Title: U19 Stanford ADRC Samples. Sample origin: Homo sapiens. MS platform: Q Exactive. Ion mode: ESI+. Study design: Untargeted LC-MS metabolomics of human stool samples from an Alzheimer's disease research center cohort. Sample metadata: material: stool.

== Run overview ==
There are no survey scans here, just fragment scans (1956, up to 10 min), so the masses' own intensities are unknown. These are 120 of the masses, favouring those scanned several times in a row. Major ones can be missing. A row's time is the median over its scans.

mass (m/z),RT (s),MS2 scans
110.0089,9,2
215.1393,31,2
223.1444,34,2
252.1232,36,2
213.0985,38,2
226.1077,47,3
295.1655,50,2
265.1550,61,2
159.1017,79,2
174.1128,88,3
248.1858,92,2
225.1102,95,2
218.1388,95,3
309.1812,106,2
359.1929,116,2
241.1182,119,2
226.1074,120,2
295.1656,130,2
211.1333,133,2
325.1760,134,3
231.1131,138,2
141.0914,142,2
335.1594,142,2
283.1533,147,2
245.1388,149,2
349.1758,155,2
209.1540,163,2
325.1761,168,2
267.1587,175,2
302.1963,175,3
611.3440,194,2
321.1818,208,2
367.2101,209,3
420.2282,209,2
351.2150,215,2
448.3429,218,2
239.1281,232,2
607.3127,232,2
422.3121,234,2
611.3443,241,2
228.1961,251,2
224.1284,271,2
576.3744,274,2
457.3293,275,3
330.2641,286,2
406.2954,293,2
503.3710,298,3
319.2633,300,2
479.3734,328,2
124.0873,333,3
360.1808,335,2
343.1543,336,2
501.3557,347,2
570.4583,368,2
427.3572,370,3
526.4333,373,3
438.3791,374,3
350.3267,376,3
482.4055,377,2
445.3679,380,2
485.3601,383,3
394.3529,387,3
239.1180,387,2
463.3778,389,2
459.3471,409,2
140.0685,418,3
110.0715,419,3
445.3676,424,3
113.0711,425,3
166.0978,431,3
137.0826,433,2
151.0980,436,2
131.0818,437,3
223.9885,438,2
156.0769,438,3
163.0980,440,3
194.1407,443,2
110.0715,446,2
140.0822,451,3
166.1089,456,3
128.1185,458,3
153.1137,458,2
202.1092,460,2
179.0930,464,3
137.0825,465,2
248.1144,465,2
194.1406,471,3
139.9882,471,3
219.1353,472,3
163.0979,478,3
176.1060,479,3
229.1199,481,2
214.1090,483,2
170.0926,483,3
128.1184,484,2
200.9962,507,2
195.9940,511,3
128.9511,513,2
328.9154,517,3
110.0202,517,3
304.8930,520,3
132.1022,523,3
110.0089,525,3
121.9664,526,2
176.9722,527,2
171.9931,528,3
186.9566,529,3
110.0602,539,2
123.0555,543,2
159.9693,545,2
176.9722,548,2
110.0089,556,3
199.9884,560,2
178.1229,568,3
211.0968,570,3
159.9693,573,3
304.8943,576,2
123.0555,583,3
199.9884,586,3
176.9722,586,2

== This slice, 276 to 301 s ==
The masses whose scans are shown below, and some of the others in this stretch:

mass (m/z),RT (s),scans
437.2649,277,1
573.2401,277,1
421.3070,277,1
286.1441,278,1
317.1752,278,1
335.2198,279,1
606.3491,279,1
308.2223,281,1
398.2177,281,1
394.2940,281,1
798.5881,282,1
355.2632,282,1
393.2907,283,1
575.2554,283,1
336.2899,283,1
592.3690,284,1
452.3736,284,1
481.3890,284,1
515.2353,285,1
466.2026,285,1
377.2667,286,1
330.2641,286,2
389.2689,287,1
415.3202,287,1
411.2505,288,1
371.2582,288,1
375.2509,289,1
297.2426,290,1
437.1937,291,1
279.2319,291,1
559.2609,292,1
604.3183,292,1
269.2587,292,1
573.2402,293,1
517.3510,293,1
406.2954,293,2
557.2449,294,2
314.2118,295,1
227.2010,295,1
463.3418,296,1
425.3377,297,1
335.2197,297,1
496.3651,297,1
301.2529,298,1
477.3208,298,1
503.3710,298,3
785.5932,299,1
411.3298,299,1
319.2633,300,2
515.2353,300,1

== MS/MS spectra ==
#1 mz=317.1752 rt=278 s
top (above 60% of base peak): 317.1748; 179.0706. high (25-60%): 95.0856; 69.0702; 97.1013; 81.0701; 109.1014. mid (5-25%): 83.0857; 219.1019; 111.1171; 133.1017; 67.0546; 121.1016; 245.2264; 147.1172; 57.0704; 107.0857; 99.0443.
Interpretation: Composition C19H25O4+; not identified further.
Annotated peaks:
317.1748 C19H25O4+ precursor
219.1019 C13H15O3+ loss of C6H10O
179.0706 C10H11O3+
147.1172 C11H15+
133.1017 C10H13+
121.1016 C9H13+
111.1171 C8H15+
109.1014 C8H13+
107.0857 C8H11+
99.0443 C5H7O2+
97.1013 C7H13+
95.0856 C7H11+
83.0857 C6H11+
81.0701 C6H9+
69.0702 C5H9+
67.0546 C5H7+
57.0704 C4H9+

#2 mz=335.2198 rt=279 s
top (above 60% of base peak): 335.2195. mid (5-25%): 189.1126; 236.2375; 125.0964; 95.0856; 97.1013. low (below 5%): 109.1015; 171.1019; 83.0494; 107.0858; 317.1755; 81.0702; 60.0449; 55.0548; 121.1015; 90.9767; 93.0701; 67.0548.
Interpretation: Tentative composition C18H32NaO4+. This scan alone may not settle the call.
Annotated peaks:
335.2195 C18H32NaO4+ precursor
189.1126 C9H17O4+
171.1019 C9H15O3+
125.0964 C8H13O+
121.1015 C9H13+
109.1015 C8H13+
107.0858 C8H11+
97.1013 C7H13+
95.0856 C7H11+
93.0701 C7H9+
83.0494 C5H7O+
81.0702 C6H9+
67.0548 C5H7+
55.0548 C4H7+

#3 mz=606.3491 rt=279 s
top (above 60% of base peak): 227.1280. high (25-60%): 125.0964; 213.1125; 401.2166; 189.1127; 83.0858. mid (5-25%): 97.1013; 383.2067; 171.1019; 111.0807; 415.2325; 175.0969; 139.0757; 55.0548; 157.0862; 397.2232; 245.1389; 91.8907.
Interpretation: Tentative composition C29H52NO12+.
Annotated peaks:
415.2325 C21H35O8+
401.2166 C20H33O8+
397.2232 C21H33O7+
383.2067 C20H31O7+
245.1389 C12H21O5+
227.1280 C12H19O4+
213.1125 C11H17O4+
189.1127 C9H17O4+
175.0969 C8H15O4+
171.1019 C9H15O3+
157.0862 C8H13O3+
139.0757 C8H11O2+
125.0964 C8H13O+
111.0807 C7H11O+
97.1013 C7H13+
83.0858 C6H11+
55.0548 C4H7+

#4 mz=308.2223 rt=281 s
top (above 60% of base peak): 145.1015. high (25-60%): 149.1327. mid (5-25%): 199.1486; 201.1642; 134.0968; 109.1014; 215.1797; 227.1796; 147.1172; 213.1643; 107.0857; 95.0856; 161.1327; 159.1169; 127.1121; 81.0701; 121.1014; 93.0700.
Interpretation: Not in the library, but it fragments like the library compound (CC(NC1CCC2C3CC=C4CC(O)CCC4(C)C3CCC12C)C(=O)O) offset by -54.0470 = -C4H6. Likely C18H29NO3, observed as [M+H]+. The formula is firmer than the structure.
Annotated peaks:
227.1796 C17H23+
213.1643 C16H21+
201.1642 C15H21+
199.1486 C15H19+
161.1327 C12H17+
159.1169 C12H15+
149.1327 C11H17+
147.1172 C11H15+
145.1015 C11H13+
121.1014 C9H13+
109.1014 C8H13+
107.0857 C8H11+
95.0856 C7H11+
93.0700 C7H9+
81.0701 C6H9+

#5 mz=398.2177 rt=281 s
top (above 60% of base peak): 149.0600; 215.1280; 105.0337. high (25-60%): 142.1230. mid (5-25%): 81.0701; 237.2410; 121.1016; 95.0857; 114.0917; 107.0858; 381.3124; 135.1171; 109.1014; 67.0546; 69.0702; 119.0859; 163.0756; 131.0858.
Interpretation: Composition C20H32NO7+; not identified further. Class: Benzene and substituted derivatives.
Annotated peaks:
215.1280 C11H19O4+
163.0756 C10H11O2+
149.0600 C9H9O2+
135.1171 C10H15+
131.0858 C10H11+
121.1016 C9H13+
119.0859 C9H11+
109.1014 C8H13+
107.0858 C8H11+
105.0337 C7H5O+
95.0857 C7H11+
81.0701 C6H9+
69.0702 C5H9+
67.0546 C5H7+

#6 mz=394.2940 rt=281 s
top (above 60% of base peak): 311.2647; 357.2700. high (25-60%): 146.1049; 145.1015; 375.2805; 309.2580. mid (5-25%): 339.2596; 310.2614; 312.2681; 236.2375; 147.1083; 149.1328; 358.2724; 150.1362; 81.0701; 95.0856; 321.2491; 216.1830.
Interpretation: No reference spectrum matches. Formula: undetermined. Fragments with one fitting formula: 149.1328 C11H17+, 145.1015 C11H13+, 95.0856 C7H11+, 81.0701 C6H9+.

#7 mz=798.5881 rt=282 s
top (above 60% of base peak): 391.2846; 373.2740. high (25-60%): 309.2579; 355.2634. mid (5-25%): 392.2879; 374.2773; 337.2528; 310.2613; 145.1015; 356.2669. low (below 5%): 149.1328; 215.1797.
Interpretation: [2M+NH4]+ of C24H38O4; best candidate, uncertain: 12-Ketolithocholic acid, CC(CCC(=O)O)C1CCC2C3CCC4CC(O)CCC4(C)C3CC(=O)C12C. Class: Steroids and steroid derivatives. Another ion of the same compound would help confirm this.
Annotated peaks:
391.2846 C24H39O4+
373.2740 C24H37O3+
355.2634 C24H35O2+
337.2528 C24H33O+
309.2579 C23H33+
215.1797 C16H23+
149.1328 C11H17+
145.1015 C11H13+

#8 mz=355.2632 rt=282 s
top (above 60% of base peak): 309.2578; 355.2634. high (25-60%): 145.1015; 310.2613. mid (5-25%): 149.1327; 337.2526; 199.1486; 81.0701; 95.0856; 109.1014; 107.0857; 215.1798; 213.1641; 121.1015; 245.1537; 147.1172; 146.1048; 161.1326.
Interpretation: Elutes with scan 7, and together they fit one molecule, C24H38O4, as [2M+NH4]+ there and [M+H-2H2O]+ here. That would make the ion C24H35O2+.
Annotated peaks:
355.2634 C24H35O2+ precursor
337.2526 C24H33O+ loss of H2O
309.2578 C23H33+ loss of CH2O2
245.1537 C16H21O2+
215.1798 C16H23+
213.1641 C16H21+
199.1486 C15H19+
161.1326 C12H17+
149.1327 C11H17+
147.1172 C11H15+
145.1015 C11H13+
121.1015 C9H13+
109.1014 C8H13+
107.0857 C8H11+
95.0856 C7H11+
81.0701 C6H9+

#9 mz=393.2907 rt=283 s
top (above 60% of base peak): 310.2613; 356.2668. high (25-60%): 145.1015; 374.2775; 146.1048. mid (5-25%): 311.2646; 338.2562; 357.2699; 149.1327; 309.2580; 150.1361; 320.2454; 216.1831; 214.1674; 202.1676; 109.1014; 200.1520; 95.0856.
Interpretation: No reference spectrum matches. Formula: undetermined. Fragments with one fitting formula: 149.1327 C11H17+, 145.1015 C11H13+, 109.1014 C8H13+, 95.0856 C7H11+.

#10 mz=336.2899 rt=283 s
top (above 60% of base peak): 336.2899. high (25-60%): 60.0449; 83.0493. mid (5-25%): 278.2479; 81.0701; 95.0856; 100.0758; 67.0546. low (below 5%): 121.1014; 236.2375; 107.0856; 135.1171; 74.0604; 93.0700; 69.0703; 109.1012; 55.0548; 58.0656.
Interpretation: Composition C21H38NO2+; not identified further.
Annotated peaks:
336.2899 C21H38NO2+ precursor
278.2479 C18H32NO+ loss of C3H6O
236.2375 C16H30N+
135.1171 C10H15+
121.1014 C9H13+
109.1012 C8H13+
107.0856 C8H11+
100.0758 C5H10NO+
95.0856 C7H11+
93.0700 C7H9+
83.0493 C5H7O+
81.0701 C6H9+
74.0604 C3H8NO+
69.0703 C5H9+
67.0546 C5H7+
60.0449 C2H6NO+
58.0656 C3H8N+
55.0548 C4H7+

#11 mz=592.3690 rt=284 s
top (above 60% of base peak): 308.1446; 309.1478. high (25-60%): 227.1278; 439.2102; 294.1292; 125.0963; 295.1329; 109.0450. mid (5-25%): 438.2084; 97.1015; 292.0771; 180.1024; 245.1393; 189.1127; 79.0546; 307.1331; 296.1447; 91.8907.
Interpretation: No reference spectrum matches. Formula: undetermined. Fragments with one fitting formula: 125.0963 C8H13O+, 97.1015 C7H13+, 79.0546 C6H7+.

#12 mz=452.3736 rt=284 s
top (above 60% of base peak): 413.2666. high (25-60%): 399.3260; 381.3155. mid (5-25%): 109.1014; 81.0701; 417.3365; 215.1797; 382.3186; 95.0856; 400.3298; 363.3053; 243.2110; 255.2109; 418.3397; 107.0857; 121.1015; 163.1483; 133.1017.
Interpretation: Tentative composition C27H50NO4+.
Annotated peaks:
417.3365 C27H45O3+ loss of H2O + NH3
399.3260 C27H43O2+ loss of 2 H2O + NH3
381.3155 C27H41O+
363.3053 C27H39+
243.2110 C18H27+
215.1797 C16H23+
163.1483 C12H19+
133.1017 C10H13+
121.1015 C9H13+
109.1014 C8H13+
107.0857 C8H11+
95.0856 C7H11+
81.0701 C6H9+

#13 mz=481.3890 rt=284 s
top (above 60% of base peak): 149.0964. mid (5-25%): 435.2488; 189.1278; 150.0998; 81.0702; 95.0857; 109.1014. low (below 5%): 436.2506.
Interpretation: Ion C29H53O5+, likely [M+H]+ of C29H52O5; structure open.
Annotated peaks:
189.1278 C13H17O+
149.0964 C10H13O+
109.1014 C8H13+
95.0857 C7H11+
81.0702 C6H9+

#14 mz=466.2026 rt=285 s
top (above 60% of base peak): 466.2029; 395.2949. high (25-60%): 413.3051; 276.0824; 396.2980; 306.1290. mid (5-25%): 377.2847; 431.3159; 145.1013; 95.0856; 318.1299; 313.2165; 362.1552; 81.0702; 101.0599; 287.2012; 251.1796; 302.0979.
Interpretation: Ion C27H29FNO5+, likely [M+H]+ of C27H28FNO5; structure open. This scan alone may not settle the call.
Annotated peaks:
466.2029 C27H29FNO5+ precursor
318.1299 C21H17FNO+
306.1290 C20H17FNO+
302.0979 C20H13FNO+
276.0824 C18H11FNO+
251.1796 C19H23+
145.1013 C11H13+
101.0599 C5H9O2+
95.0856 C7H11+
81.0702 C6H9+
Structure candidates, most likely first:
CC(C)c1c(C(=O)O)c(-c2ccccc2)c(-c2ccc(F)cc2)n1CCC1CC(O)CC(=O)O1 as [M+H]+ (0.07)
CC(C)n1c(CCC2CC(O)CC(=O)O2)c(-c2ccc(F)cc2)c(-c2ccccc2)c1C(=O)O as [M+H]+ (0.06)
CC(C)c1c2c(c(-c3ccc(F)cc3)n1CCC(O)CC(O)CC(=O)O)-c1ccccc1C2=O as [M+H]+ (in silico) (0.06)
CC(C)c1c(C(=O)O)c(-c2ccccc2)c(-c2ccc(F)cc2)n1CCC(O)CC(O)CC(=O)O as [M+H-H2O]+ (0.03)
none of these (0.78)

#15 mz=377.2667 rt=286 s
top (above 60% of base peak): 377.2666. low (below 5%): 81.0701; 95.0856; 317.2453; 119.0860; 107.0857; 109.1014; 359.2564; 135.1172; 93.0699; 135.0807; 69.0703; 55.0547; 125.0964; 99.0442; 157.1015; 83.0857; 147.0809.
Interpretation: Tentative composition C21H38NaO4+.
Annotated peaks:
377.2666 C21H38NaO4+ precursor
359.2564 C21H36NaO3+ loss of H2O
317.2453 C19H34NaO2+ loss of C2H4O2
157.1015 C12H13+
147.0809 C10H11O+
135.1172 C10H15+
135.0807 C9H11O+
125.0964 C8H13O+
119.0860 C9H11+
109.1014 C8H13+
107.0857 C8H11+
99.0442 C5H7O2+
95.0856 C7H11+
93.0699 C7H9+
83.0857 C6H11+
81.0701 C6H9+
69.0703 C5H9+
55.0547 C4H7+
Structure candidates for C21H38O4 [M+Na]+, most likely first:
Rioprostil, CCCCC(C)(O)CC=CC1C(O)CC(=O)C1CCCCCCCO (0.24)
none of these (0.76)

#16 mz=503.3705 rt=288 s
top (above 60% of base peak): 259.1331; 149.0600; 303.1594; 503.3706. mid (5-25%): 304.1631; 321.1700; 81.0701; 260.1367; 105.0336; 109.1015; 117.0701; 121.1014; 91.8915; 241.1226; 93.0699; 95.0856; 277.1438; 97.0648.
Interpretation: Tentative composition C29H52NaO5+. Another ion of the same compound would help confirm this.

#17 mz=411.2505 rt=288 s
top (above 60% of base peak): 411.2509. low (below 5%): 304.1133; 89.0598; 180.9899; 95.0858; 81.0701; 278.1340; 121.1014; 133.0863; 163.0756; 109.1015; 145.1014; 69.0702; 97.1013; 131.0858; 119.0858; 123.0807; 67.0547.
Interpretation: Ion C24H36NaO4+, likely [M+Na]+ of C24H36O4; structure open. Class: Steroids and steroid derivatives. Another ion of the same compound would help confirm this.
Annotated peaks:
411.2509 C24H36NaO4+ precursor
163.0756 C10H11O2+
145.1014 C11H13+
131.0858 C10H11+
123.0807 C8H11O+
121.1014 C9H13+
119.0858 C9H11+
109.1015 C8H13+
97.1013 C7H13+
95.0858 C7H11+
81.0701 C6H9+
69.0702 C5H9+
67.0547 C5H7+

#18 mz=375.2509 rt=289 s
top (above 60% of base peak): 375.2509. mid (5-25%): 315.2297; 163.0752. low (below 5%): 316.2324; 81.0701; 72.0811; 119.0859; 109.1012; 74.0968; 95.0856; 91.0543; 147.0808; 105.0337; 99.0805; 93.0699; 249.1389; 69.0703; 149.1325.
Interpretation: Tentative composition C21H36NaO4+.
Annotated peaks:
375.2509 C21H36NaO4+ precursor
315.2297 C19H32NaO2+ loss of C2H4O2
163.0752 C10H11O2+
149.1325 C11H17+
147.0808 C10H11O+
119.0859 C9H11+
109.1012 C8H13+
105.0337 C7H5O+
99.0805 C6H11O+
95.0856 C7H11+
93.0699 C7H9+
91.0543 C7H7+
81.0701 C6H9+
69.0703 C5H9+
Structure candidates for C21H36O4 [M+Na]+, most likely first:
CCCCCC(C)(O)C=CC1CCC(=O)C1CCCCCCC(=O)O (0.06)
CC(=O)OC(C)CC1C(C)(OC(C)=O)CCC2C(C)(C)CCCC21C (0.04)
COC(=O)C=C(C)CCC1C(O)(CO)CCC2C(C)(C)CCCC21C (0.03)
none of these (0.87)

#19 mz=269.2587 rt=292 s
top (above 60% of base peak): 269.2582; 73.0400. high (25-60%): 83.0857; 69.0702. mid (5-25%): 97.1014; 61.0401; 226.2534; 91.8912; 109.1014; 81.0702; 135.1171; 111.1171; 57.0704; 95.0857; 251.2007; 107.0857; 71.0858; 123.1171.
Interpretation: Ion C16H33N2O+, likely [M+H]+ of C16H32N2O; structure open.
Annotated peaks:
269.2582 C16H33N2O+ precursor
226.2534 C15H32N+ loss of HNCO
135.1171 C10H15+
123.1171 C9H15+
111.1171 C8H15+
109.1014 C8H13+
107.0857 C8H11+
97.1014 C7H13+
95.0857 C7H11+
83.0857 C6H11+
81.0702 C6H9+
73.0400 C2H5N2O+
71.0858 C5H11+
69.0702 C5H9+
57.0704 C4H9+

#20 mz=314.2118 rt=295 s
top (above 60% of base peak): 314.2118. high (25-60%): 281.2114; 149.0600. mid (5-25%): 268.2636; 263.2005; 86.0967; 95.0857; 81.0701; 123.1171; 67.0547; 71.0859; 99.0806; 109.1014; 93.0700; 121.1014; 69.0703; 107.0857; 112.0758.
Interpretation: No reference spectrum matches. Formula: undetermined. Fragments with one fitting formula: 123.1171 C9H15+, 121.1014 C9H13+, 112.0758 C6H10NO+, 109.1014 C8H13+, 107.0857 C8H11+, 99.0806 C6H11O+, 95.0857 C7H11+, 93.0700 C7H9+, 86.0967 C5H12N+, 81.0701 C6H9+, 71.0859 C5H11+, 69.0703 C5H9+, 67.0547 C5H7+.

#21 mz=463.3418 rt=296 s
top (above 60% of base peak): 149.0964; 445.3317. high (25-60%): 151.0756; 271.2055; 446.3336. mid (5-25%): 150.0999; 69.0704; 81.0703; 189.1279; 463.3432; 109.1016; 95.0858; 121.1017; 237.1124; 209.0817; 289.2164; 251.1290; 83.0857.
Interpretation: Tentative composition C28H47O5+.
Annotated peaks:
463.3432 C28H47O5+ precursor
445.3317 C28H45O4+ loss of H2O
289.2164 C19H29O2+
271.2055 C19H27O+
251.1290 C14H19O4+
237.1124 C13H17O4+
209.0817 C11H13O4+
189.1279 C13H17O+
151.0756 C9H11O2+
149.0964 C10H13O+
121.1017 C9H13+
109.1016 C8H13+
95.0858 C7H11+
83.0857 C6H11+
81.0703 C6H9+
69.0704 C5H9+

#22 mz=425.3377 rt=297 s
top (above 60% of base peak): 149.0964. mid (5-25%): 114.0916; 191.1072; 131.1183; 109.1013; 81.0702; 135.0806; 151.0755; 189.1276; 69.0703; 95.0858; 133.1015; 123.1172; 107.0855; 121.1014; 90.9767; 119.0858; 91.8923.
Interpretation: Tentative composition C24H45N2O4+.
Annotated peaks:
191.1072 C12H15O2+
189.1276 C13H17O+
151.0755 C9H11O2+
149.0964 C10H13O+
135.0806 C9H11O+
133.1015 C10H13+
131.1183 C6H15N2O+
123.1172 C9H15+
121.1014 C9H13+
119.0858 C9H11+
114.0916 C6H12NO+
109.1013 C8H13+
107.0855 C8H11+
95.0858 C7H11+
81.0702 C6H9+
69.0703 C5H9+

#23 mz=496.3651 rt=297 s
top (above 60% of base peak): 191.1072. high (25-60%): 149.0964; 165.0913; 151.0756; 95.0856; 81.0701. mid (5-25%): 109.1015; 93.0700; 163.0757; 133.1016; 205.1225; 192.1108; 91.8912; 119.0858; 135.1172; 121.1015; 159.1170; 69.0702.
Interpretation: Ion C28H50NO6+, likely [M+NH4]+ of C28H46O6; structure open.
Annotated peaks:
205.1225 C13H17O2+
191.1072 C12H15O2+
165.0913 C10H13O2+
163.0757 C10H11O2+
159.1170 C12H15+
151.0756 C9H11O2+
149.0964 C10H13O+
135.1172 C10H15+
133.1016 C10H13+
121.1015 C9H13+
119.0858 C9H11+
109.1015 C8H13+
95.0856 C7H11+
93.0700 C7H9+
81.0701 C6H9+
69.0702 C5H9+

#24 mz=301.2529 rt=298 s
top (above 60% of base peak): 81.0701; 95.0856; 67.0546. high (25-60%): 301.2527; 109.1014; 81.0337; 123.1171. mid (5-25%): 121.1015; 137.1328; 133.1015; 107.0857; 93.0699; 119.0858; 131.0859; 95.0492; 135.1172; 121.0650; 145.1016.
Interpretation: Composition C21H33O+; not identified further.
Annotated peaks:
301.2527 C21H33O+ precursor
145.1016 C11H13+
137.1328 C10H17+
135.1172 C10H15+
133.1015 C10H13+
131.0859 C10H11+
123.1171 C9H15+
121.1015 C9H13+
121.0650 C8H9O+
119.0858 C9H11+
109.1014 C8H13+
107.0857 C8H11+
95.0856 C7H11+
95.0492 C6H7O+
93.0699 C7H9+
81.0701 C6H9+
81.0337 C5H5O+
67.0546 C5H7+

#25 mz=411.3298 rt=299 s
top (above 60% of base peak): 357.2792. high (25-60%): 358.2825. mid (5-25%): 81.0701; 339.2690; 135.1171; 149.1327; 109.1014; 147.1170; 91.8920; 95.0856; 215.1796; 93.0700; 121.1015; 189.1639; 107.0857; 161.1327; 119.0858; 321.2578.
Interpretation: [M+NH4]+ of C24H40O4; a weak lead is ChenoDeoxyCholic acid, CC(CCC(=O)O)C1CCC2C3C(O)CC4CC(O)CCC4(C)C3CCC12C or something close to it. Class: Steroids and steroid derivatives. The selected precursor is its M+1 isotope peak.

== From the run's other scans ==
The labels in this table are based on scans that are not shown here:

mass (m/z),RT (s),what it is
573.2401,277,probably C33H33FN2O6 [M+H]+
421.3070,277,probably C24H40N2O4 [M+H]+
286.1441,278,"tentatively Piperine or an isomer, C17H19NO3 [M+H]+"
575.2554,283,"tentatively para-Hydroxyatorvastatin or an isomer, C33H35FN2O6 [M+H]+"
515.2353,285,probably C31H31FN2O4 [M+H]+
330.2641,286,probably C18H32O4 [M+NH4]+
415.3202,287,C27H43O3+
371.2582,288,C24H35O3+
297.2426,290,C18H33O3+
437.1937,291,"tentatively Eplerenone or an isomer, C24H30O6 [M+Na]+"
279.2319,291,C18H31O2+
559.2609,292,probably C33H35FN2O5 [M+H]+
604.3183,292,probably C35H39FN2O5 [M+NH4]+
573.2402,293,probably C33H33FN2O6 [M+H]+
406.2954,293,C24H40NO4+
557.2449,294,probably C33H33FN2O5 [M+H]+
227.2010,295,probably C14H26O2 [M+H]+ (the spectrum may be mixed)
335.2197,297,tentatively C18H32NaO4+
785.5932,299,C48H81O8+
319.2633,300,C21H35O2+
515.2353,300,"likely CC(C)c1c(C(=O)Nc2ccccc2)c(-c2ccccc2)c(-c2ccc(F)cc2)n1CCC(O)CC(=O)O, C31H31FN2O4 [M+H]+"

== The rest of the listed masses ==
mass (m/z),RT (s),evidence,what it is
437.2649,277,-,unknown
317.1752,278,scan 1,C19H25O4+
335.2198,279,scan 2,tentatively C18H32NaO4+
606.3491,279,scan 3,tentatively C29H52NO12+
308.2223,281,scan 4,probably C18H29NO3 [M+H]+
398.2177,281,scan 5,C20H32NO7+
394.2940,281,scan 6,unknown
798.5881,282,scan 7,"tentatively 12-Ketolithocholic acid, C24H38O4 [2M+NH4]+"
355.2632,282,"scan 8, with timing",probably [M+H-2H2O]+ of the molecule that gives 798.5881 (tentatively 12-Ketolithocholic acid)
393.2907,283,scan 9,unknown
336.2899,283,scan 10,C21H38NO2+
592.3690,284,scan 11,unknown
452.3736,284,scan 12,tentatively C27H50NO4+
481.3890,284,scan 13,probably C29H52O5 [M+H]+
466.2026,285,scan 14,probably C27H28FNO5 [M+H]+
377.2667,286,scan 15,tentatively C21H38NaO4+
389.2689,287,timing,probably [M+H]+ of the molecule that gives 411.2505 (C24H36O4)
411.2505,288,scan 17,probably C24H36O4 [M+Na]+
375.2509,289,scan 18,tentatively C21H36NaO4+
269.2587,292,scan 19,probably C16H32N2O [M+H]+
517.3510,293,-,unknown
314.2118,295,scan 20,unknown
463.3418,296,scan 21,tentatively C28H47O5+
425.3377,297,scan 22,tentatively C24H45N2O4+
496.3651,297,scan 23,probably C28H46O6 [M+NH4]+
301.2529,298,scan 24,C21H33O+
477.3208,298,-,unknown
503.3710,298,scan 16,tentatively C29H52NaO5+
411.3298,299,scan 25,perhaps an isotope peak of C24H44NO4+

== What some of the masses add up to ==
- At 282 s, 2 masses probably come from one molecule, tentatively 12-Ketolithocholic acid (C24H38O4): 798.5881 [2M+NH4]+ and 355.2632 [M+H-2H2O]+.
- At 288 s, 2 masses probably come from one molecule, C24H36O4: 411.2505 [M+Na]+ and 389.2689 [M+H]+.